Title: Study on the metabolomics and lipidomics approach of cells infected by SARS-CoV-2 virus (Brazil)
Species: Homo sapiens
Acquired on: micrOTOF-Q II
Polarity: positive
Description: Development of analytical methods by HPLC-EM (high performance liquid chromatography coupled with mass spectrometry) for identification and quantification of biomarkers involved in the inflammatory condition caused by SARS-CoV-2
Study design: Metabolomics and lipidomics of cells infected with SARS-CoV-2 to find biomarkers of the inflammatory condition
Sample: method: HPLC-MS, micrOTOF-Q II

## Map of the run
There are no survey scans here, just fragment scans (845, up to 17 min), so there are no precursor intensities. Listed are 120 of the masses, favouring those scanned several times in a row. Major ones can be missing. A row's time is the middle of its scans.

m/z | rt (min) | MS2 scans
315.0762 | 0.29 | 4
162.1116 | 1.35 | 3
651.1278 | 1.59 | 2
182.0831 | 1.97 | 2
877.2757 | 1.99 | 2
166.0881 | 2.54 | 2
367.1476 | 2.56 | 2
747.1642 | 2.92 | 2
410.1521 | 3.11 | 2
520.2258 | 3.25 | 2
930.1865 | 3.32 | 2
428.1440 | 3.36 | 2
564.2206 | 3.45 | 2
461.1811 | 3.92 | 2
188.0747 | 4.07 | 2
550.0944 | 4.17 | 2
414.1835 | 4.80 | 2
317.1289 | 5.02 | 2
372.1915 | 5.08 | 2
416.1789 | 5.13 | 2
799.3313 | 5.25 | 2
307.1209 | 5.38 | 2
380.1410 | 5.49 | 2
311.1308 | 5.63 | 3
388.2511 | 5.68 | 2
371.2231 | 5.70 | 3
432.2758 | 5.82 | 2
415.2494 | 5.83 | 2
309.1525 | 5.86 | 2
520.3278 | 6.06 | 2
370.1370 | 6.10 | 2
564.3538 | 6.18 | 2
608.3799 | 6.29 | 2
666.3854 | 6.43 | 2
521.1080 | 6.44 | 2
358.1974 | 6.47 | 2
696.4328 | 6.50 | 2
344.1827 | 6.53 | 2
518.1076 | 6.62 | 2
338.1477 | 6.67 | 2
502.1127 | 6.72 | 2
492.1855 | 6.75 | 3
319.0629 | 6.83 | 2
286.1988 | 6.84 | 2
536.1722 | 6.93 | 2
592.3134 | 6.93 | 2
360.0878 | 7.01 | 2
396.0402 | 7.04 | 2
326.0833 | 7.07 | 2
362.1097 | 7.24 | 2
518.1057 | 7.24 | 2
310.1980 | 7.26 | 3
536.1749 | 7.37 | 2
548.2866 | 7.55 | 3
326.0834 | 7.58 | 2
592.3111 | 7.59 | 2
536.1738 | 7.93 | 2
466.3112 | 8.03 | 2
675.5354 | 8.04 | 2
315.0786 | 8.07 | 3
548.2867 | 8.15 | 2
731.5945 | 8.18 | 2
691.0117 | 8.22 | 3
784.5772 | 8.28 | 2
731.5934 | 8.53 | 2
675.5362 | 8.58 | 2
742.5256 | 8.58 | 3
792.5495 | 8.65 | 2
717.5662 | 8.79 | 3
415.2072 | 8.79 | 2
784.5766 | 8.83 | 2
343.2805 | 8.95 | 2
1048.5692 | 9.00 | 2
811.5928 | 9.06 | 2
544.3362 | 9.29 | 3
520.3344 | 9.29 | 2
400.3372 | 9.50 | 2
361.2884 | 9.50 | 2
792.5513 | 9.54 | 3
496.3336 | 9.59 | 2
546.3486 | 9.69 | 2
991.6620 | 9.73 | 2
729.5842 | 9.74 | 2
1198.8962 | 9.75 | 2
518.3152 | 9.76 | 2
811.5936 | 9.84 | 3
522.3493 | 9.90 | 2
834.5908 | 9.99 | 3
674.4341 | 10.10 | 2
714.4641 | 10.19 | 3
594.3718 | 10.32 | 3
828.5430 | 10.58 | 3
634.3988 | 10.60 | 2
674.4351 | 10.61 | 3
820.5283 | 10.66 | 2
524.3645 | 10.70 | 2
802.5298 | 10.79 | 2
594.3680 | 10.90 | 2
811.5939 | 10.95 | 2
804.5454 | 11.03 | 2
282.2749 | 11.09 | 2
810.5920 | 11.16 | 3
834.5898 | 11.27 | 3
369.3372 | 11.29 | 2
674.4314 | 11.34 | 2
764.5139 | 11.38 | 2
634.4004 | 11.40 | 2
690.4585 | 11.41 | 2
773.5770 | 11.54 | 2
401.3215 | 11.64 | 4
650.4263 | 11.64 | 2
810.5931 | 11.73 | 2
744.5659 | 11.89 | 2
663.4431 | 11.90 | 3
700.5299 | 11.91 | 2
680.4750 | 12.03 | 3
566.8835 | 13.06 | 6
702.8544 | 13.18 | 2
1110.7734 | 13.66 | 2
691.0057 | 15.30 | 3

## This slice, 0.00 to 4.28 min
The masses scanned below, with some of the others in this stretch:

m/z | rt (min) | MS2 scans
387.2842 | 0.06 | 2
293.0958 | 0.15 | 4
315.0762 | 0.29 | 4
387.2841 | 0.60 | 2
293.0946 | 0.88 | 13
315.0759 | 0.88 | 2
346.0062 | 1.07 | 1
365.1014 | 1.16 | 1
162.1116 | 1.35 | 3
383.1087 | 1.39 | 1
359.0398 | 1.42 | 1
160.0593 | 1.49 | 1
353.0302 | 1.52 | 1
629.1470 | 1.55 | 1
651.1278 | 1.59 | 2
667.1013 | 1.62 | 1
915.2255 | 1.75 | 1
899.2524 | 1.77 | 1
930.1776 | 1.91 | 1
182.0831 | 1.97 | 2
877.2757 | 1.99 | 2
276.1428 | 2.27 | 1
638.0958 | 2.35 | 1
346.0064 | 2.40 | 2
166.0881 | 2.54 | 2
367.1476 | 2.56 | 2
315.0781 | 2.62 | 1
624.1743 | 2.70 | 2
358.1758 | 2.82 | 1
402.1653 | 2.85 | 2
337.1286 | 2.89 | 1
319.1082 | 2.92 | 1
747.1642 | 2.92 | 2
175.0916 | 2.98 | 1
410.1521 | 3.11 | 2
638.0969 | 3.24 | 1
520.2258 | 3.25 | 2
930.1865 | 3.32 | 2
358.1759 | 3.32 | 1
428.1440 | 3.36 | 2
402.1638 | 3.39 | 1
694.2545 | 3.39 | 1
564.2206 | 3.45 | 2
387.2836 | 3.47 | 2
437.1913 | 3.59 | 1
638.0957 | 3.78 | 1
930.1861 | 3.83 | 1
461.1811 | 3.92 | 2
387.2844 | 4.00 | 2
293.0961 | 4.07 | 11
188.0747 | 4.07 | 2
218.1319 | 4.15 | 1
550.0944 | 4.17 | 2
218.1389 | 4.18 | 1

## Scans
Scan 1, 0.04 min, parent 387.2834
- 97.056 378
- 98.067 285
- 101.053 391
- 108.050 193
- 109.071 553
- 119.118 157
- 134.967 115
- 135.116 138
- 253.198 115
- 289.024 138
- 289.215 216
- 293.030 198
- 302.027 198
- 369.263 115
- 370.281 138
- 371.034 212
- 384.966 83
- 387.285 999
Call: Tentative composition C25H39O3+. A better scan would help confirm this. Some main peaks are unassigned, so the spectrum may be mixed.

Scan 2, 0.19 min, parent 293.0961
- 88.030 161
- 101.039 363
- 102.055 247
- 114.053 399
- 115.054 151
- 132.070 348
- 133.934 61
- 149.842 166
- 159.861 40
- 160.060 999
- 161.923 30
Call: [M+H]+ of C10H16N2O8; best candidate, uncertain: EDTA, O=C(O)CN(CCN(CC(=O)O)CC(=O)O)CC(=O)O. Likely class: Carboxylic acids and derivatives.
Structure candidates for C10H16N2O8 [M+H]+, most likely first:
  EDTA, O=C(O)CN(CCN(CC(=O)O)CC(=O)O)CC(=O)O, p=0.65
  O=COCN(CCN(CC(=O)O)CC(=O)O)COC=O, p=0.15
  EDDS, O=C(O)CC(NCCNC(CC(=O)O)C(=O)O)C(=O)O, p=0.03
  something else, p=0.17
Assigned peaks:
  160.060 = C6H10NO4+
  102.055 = C4H8NO2+
  101.039 = C8H5+
  88.030 = C7H4+•

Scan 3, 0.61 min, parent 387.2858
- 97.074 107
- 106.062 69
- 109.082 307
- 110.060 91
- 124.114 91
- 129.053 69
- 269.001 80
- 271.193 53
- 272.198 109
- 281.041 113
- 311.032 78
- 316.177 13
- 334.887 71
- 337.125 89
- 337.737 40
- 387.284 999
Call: Tentative composition C25H39O3+. A better scan would help confirm this.

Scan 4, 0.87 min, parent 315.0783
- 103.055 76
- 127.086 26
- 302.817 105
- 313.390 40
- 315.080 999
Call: Ion formula C10H16N2NaO8+; adduct and structure open. Another ion of the same compound would help confirm this.

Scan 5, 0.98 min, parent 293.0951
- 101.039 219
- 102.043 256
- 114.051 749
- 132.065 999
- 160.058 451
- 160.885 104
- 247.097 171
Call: Small ions: 132.065 C5H10NO3+, 101.039 C8H5+.

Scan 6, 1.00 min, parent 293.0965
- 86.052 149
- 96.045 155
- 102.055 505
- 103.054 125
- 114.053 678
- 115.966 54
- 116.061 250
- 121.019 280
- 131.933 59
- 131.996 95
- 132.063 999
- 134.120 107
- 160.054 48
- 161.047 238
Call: Ion formula C10H17N2O8+; adduct and structure open. Likely class: Carboxylic acids and derivatives.
Assigned peaks:
  161.047 = C9H7NO2+•
  116.061 = C9H8+•
  114.053 = C5H8NO2+
  103.054 = C8H7+
  102.055 = C4H8NO2+
  96.045 = C5H6NO+

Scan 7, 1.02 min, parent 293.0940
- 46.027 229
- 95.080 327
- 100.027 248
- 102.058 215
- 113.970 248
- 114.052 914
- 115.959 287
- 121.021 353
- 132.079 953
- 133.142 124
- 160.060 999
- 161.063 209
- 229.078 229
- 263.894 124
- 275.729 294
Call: Ion formula C10H17N2O8+; adduct and structure open. A better scan would help confirm this.

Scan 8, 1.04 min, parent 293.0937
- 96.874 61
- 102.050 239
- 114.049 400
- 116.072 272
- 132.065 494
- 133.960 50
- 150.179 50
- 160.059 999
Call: Likely EDTA, O=C(O)CN(CCN(CC(=O)O)CC(=O)O)CC(=O)O (C10H16N2O8, [M+H]+). Likely class: Carboxylic acids and derivatives. A better scan would help confirm this.
Structure candidates for C10H16N2O8 [M+H]+, most likely first:
  EDTA, O=C(O)CN(CCN(CC(=O)O)CC(=O)O)CC(=O)O, p=0.83
  something else, p=0.17
Assigned peaks:
  160.059 = C6H10NO4+ from *CCN(CC(=O)O)CC(=O)O
  132.065 = C5H10NO3+

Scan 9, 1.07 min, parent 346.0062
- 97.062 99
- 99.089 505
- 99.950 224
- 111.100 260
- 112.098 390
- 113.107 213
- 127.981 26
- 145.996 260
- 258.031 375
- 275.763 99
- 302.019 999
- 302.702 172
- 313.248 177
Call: Precursor loses CO2 to 302.019. Small ions: 113.107 C6H13N2+.

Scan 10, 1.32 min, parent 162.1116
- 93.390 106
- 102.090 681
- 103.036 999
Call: Tentative composition C7H16NO3+. A better scan would help confirm this. Some main peaks are unassigned, so the spectrum may be mixed.

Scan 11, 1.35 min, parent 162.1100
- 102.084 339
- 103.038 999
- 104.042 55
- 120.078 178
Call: Tentative composition C7H16NO3+. A better scan would help confirm this.
Assigned peaks:
  103.038 = C4H7O3+ (C3H9N lost)

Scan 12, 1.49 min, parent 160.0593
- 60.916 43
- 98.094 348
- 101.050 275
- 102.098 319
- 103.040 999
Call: Tentative composition C6H10NO4+.
Assigned peaks:
  103.040 = C4H7O3+ (C2H3NO lost)

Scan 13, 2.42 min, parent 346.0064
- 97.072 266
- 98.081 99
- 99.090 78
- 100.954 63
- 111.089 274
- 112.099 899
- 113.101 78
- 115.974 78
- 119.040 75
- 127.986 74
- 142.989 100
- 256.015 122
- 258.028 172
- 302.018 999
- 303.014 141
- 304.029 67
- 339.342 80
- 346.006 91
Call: Precursor loses CO2 to 302.018. Small ions: 99.090 C5H11N2+.

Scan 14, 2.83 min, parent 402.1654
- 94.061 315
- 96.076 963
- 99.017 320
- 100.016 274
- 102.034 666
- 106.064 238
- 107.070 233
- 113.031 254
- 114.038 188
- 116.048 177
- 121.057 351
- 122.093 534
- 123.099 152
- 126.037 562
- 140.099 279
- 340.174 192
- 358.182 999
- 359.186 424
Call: Small ions: 107.070 C4H11O3+, 102.034 C7H4N+.

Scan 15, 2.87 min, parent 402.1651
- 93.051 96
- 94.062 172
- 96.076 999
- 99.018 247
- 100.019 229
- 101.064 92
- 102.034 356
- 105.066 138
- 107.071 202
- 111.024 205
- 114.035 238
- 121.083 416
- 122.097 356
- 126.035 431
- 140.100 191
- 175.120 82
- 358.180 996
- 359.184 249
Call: Small ions: 122.097 C8H12N+, 102.034 C7H4N+, 99.018 C3H3N2O2+.

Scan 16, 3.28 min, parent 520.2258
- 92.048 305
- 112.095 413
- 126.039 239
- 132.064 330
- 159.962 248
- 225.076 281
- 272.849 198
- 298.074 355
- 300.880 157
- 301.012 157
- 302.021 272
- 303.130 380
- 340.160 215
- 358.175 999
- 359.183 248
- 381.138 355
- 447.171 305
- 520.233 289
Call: Precursor loses C6H10O5 to 358.175. Small ions: 132.064 C5H10NO3+.

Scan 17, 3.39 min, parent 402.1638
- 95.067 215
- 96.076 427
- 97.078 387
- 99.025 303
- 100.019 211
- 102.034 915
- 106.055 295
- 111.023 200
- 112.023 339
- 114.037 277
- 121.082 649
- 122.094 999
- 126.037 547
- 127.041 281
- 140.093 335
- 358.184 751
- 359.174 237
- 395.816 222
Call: Small ions: 102.034 C7H4N+.

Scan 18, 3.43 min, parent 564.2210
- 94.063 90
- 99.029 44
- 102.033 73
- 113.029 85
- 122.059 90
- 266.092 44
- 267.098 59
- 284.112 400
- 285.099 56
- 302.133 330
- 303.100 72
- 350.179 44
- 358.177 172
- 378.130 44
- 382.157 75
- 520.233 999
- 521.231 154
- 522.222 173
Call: Precursor loses CO2 to 520.233. Small ions: 102.033 C7H4N+.

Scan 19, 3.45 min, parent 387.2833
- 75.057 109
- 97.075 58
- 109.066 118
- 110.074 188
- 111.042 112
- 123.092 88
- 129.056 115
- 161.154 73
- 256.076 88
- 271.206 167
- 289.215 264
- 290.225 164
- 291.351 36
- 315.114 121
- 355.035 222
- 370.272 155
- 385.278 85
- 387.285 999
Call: Tentative composition C25H39O3+. A better scan would help confirm this.

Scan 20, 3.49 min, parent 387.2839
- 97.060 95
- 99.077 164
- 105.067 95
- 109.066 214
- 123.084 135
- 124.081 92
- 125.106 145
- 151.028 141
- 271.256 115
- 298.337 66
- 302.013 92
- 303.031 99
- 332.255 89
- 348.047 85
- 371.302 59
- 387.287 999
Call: Tentative composition C25H39O3+. A better scan would help confirm this.

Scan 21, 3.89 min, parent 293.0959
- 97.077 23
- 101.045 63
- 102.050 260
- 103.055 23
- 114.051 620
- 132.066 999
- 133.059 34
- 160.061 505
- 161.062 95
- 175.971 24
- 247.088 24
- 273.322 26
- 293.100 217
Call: [M+H]+ of C10H16N2O8; best candidate, uncertain: EDTA, O=C(O)CN(CCN(CC(=O)O)CC(=O)O)CC(=O)O. Likely class: Carboxylic acids and derivatives. A better scan would help confirm this.
Structure candidates for C10H16N2O8 [M+H]+, most likely first:
  EDTA, O=C(O)CN(CCN(CC(=O)O)CC(=O)O)CC(=O)O, p=0.69
  O=CC(O)N(CCN(CC(=O)O)CC(=O)O)CC(=O)O, p=0.05
  something else, p=0.26
Assigned peaks:
  160.061 = C9H8N2O+•
  132.066 = C5H10NO3+

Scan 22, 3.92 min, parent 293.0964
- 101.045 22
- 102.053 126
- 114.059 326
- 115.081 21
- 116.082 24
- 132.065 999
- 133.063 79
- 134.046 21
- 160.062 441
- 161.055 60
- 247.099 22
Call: Likely EDTA, O=C(O)CN(CCN(CC(=O)O)CC(=O)O)CC(=O)O (C10H16N2O8, [M+H]+). Likely class: Carboxylic acids and derivatives.
Structure candidates for C10H16N2O8 [M+H]+, most likely first:
  EDTA, O=C(O)CN(CCN(CC(=O)O)CC(=O)O)CC(=O)O, p=0.90
  something else, p=0.10
Assigned peaks:
  161.055 = C5H9N2O4+
  160.062 = C9H8N2O+•
  133.063 = C9H9O+
  132.065 = C5H10NO3+
  102.053 = C4H8NO2+

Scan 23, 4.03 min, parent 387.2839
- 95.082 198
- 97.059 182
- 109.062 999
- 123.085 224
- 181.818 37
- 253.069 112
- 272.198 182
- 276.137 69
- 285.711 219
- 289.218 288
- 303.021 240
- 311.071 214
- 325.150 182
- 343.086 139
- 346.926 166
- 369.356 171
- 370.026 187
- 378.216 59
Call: Tentative composition C25H39O3+. A better scan would help confirm this. Some main peaks are unassigned, so the spectrum may be mixed.

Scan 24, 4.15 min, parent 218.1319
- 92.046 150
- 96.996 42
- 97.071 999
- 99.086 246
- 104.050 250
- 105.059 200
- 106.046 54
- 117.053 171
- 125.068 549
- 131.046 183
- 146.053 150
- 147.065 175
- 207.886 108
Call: No confident match or formula.

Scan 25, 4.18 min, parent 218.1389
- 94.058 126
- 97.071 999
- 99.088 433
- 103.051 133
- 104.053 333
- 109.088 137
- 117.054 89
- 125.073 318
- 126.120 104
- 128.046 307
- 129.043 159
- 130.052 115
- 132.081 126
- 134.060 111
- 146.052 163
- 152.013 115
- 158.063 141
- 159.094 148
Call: Small ions: 117.054 C5H9O3+.

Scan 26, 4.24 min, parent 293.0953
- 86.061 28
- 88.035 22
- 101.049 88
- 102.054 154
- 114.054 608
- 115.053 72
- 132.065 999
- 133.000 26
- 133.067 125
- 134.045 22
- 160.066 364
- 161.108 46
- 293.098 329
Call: Likely EDTA, O=C(O)CN(CCN(CC(=O)O)CC(=O)O)CC(=O)O (C10H16N2O8, [M+H]+). Likely class: Carboxylic acids and derivatives.
Structure candidates for C10H16N2O8 [M+H]+, most likely first:
  EDTA, O=C(O)CN(CCN(CC(=O)O)CC(=O)O)CC(=O)O, p=0.88
  something else, p=0.12
Assigned peaks:
  293.098 = C10H17N2O8+ precursor
  132.065 = C5H10NO3+
  115.053 = C9H7+
  114.054 = C5H8NO2+
  102.054 = C4H8NO2+

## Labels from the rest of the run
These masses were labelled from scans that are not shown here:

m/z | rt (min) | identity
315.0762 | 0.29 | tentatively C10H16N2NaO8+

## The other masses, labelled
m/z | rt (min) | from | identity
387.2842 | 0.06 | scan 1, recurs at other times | tentatively C25H39O3+ (the spectrum may be mixed) (perhaps background, or a peak's tail)
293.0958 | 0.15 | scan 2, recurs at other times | tentatively EDTA, C10H16N2O8 [M+H]+, usually a lab contaminant (perhaps background, or a peak's tail)
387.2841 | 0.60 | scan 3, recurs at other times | tentatively C25H39O3+ (perhaps background, or a peak's tail)
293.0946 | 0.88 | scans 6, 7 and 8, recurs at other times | likely EDTA, C10H16N2O8 [M+H]+, usually a lab contaminant (perhaps background, or a peak's tail)
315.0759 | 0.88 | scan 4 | probably C10H16N2NaO8+
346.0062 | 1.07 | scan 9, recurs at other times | unknown (perhaps background, or a peak's tail)
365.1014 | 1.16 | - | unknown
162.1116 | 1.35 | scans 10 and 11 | tentatively C7H16NO3+ (the spectrum may be mixed)
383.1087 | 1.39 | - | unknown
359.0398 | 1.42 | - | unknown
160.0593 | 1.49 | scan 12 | tentatively C6H10NO4+
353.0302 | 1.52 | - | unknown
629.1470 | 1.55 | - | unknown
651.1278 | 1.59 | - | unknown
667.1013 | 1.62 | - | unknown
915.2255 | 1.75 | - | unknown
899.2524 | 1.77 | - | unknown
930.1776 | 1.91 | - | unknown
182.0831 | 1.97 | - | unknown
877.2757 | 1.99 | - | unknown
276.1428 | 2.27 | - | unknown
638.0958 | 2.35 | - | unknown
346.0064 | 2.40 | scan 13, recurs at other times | unknown (perhaps background, or a peak's tail)
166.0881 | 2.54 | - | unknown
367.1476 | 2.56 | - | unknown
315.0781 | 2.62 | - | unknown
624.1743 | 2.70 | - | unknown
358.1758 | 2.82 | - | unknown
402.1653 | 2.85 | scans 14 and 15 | unknown
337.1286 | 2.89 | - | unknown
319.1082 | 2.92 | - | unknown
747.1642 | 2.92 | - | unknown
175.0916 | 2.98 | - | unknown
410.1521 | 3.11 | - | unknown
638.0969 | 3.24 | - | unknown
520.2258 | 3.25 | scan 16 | unknown
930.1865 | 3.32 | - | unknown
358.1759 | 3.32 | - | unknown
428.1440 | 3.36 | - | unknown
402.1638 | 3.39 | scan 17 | unknown
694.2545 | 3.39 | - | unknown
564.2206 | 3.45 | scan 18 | unknown
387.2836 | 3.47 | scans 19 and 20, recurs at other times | tentatively C25H39O3+ (perhaps background, or a peak's tail)
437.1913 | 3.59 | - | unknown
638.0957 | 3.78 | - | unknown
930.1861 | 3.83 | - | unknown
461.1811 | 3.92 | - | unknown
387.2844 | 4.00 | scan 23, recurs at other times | tentatively C25H39O3+ (the spectrum may be mixed) (perhaps background, or a peak's tail)
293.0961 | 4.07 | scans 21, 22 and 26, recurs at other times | likely EDTA, C10H16N2O8 [M+H]+, usually a lab contaminant (perhaps background, or a peak's tail)
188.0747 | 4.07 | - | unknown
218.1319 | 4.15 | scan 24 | unknown
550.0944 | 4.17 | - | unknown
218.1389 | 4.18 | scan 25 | unknown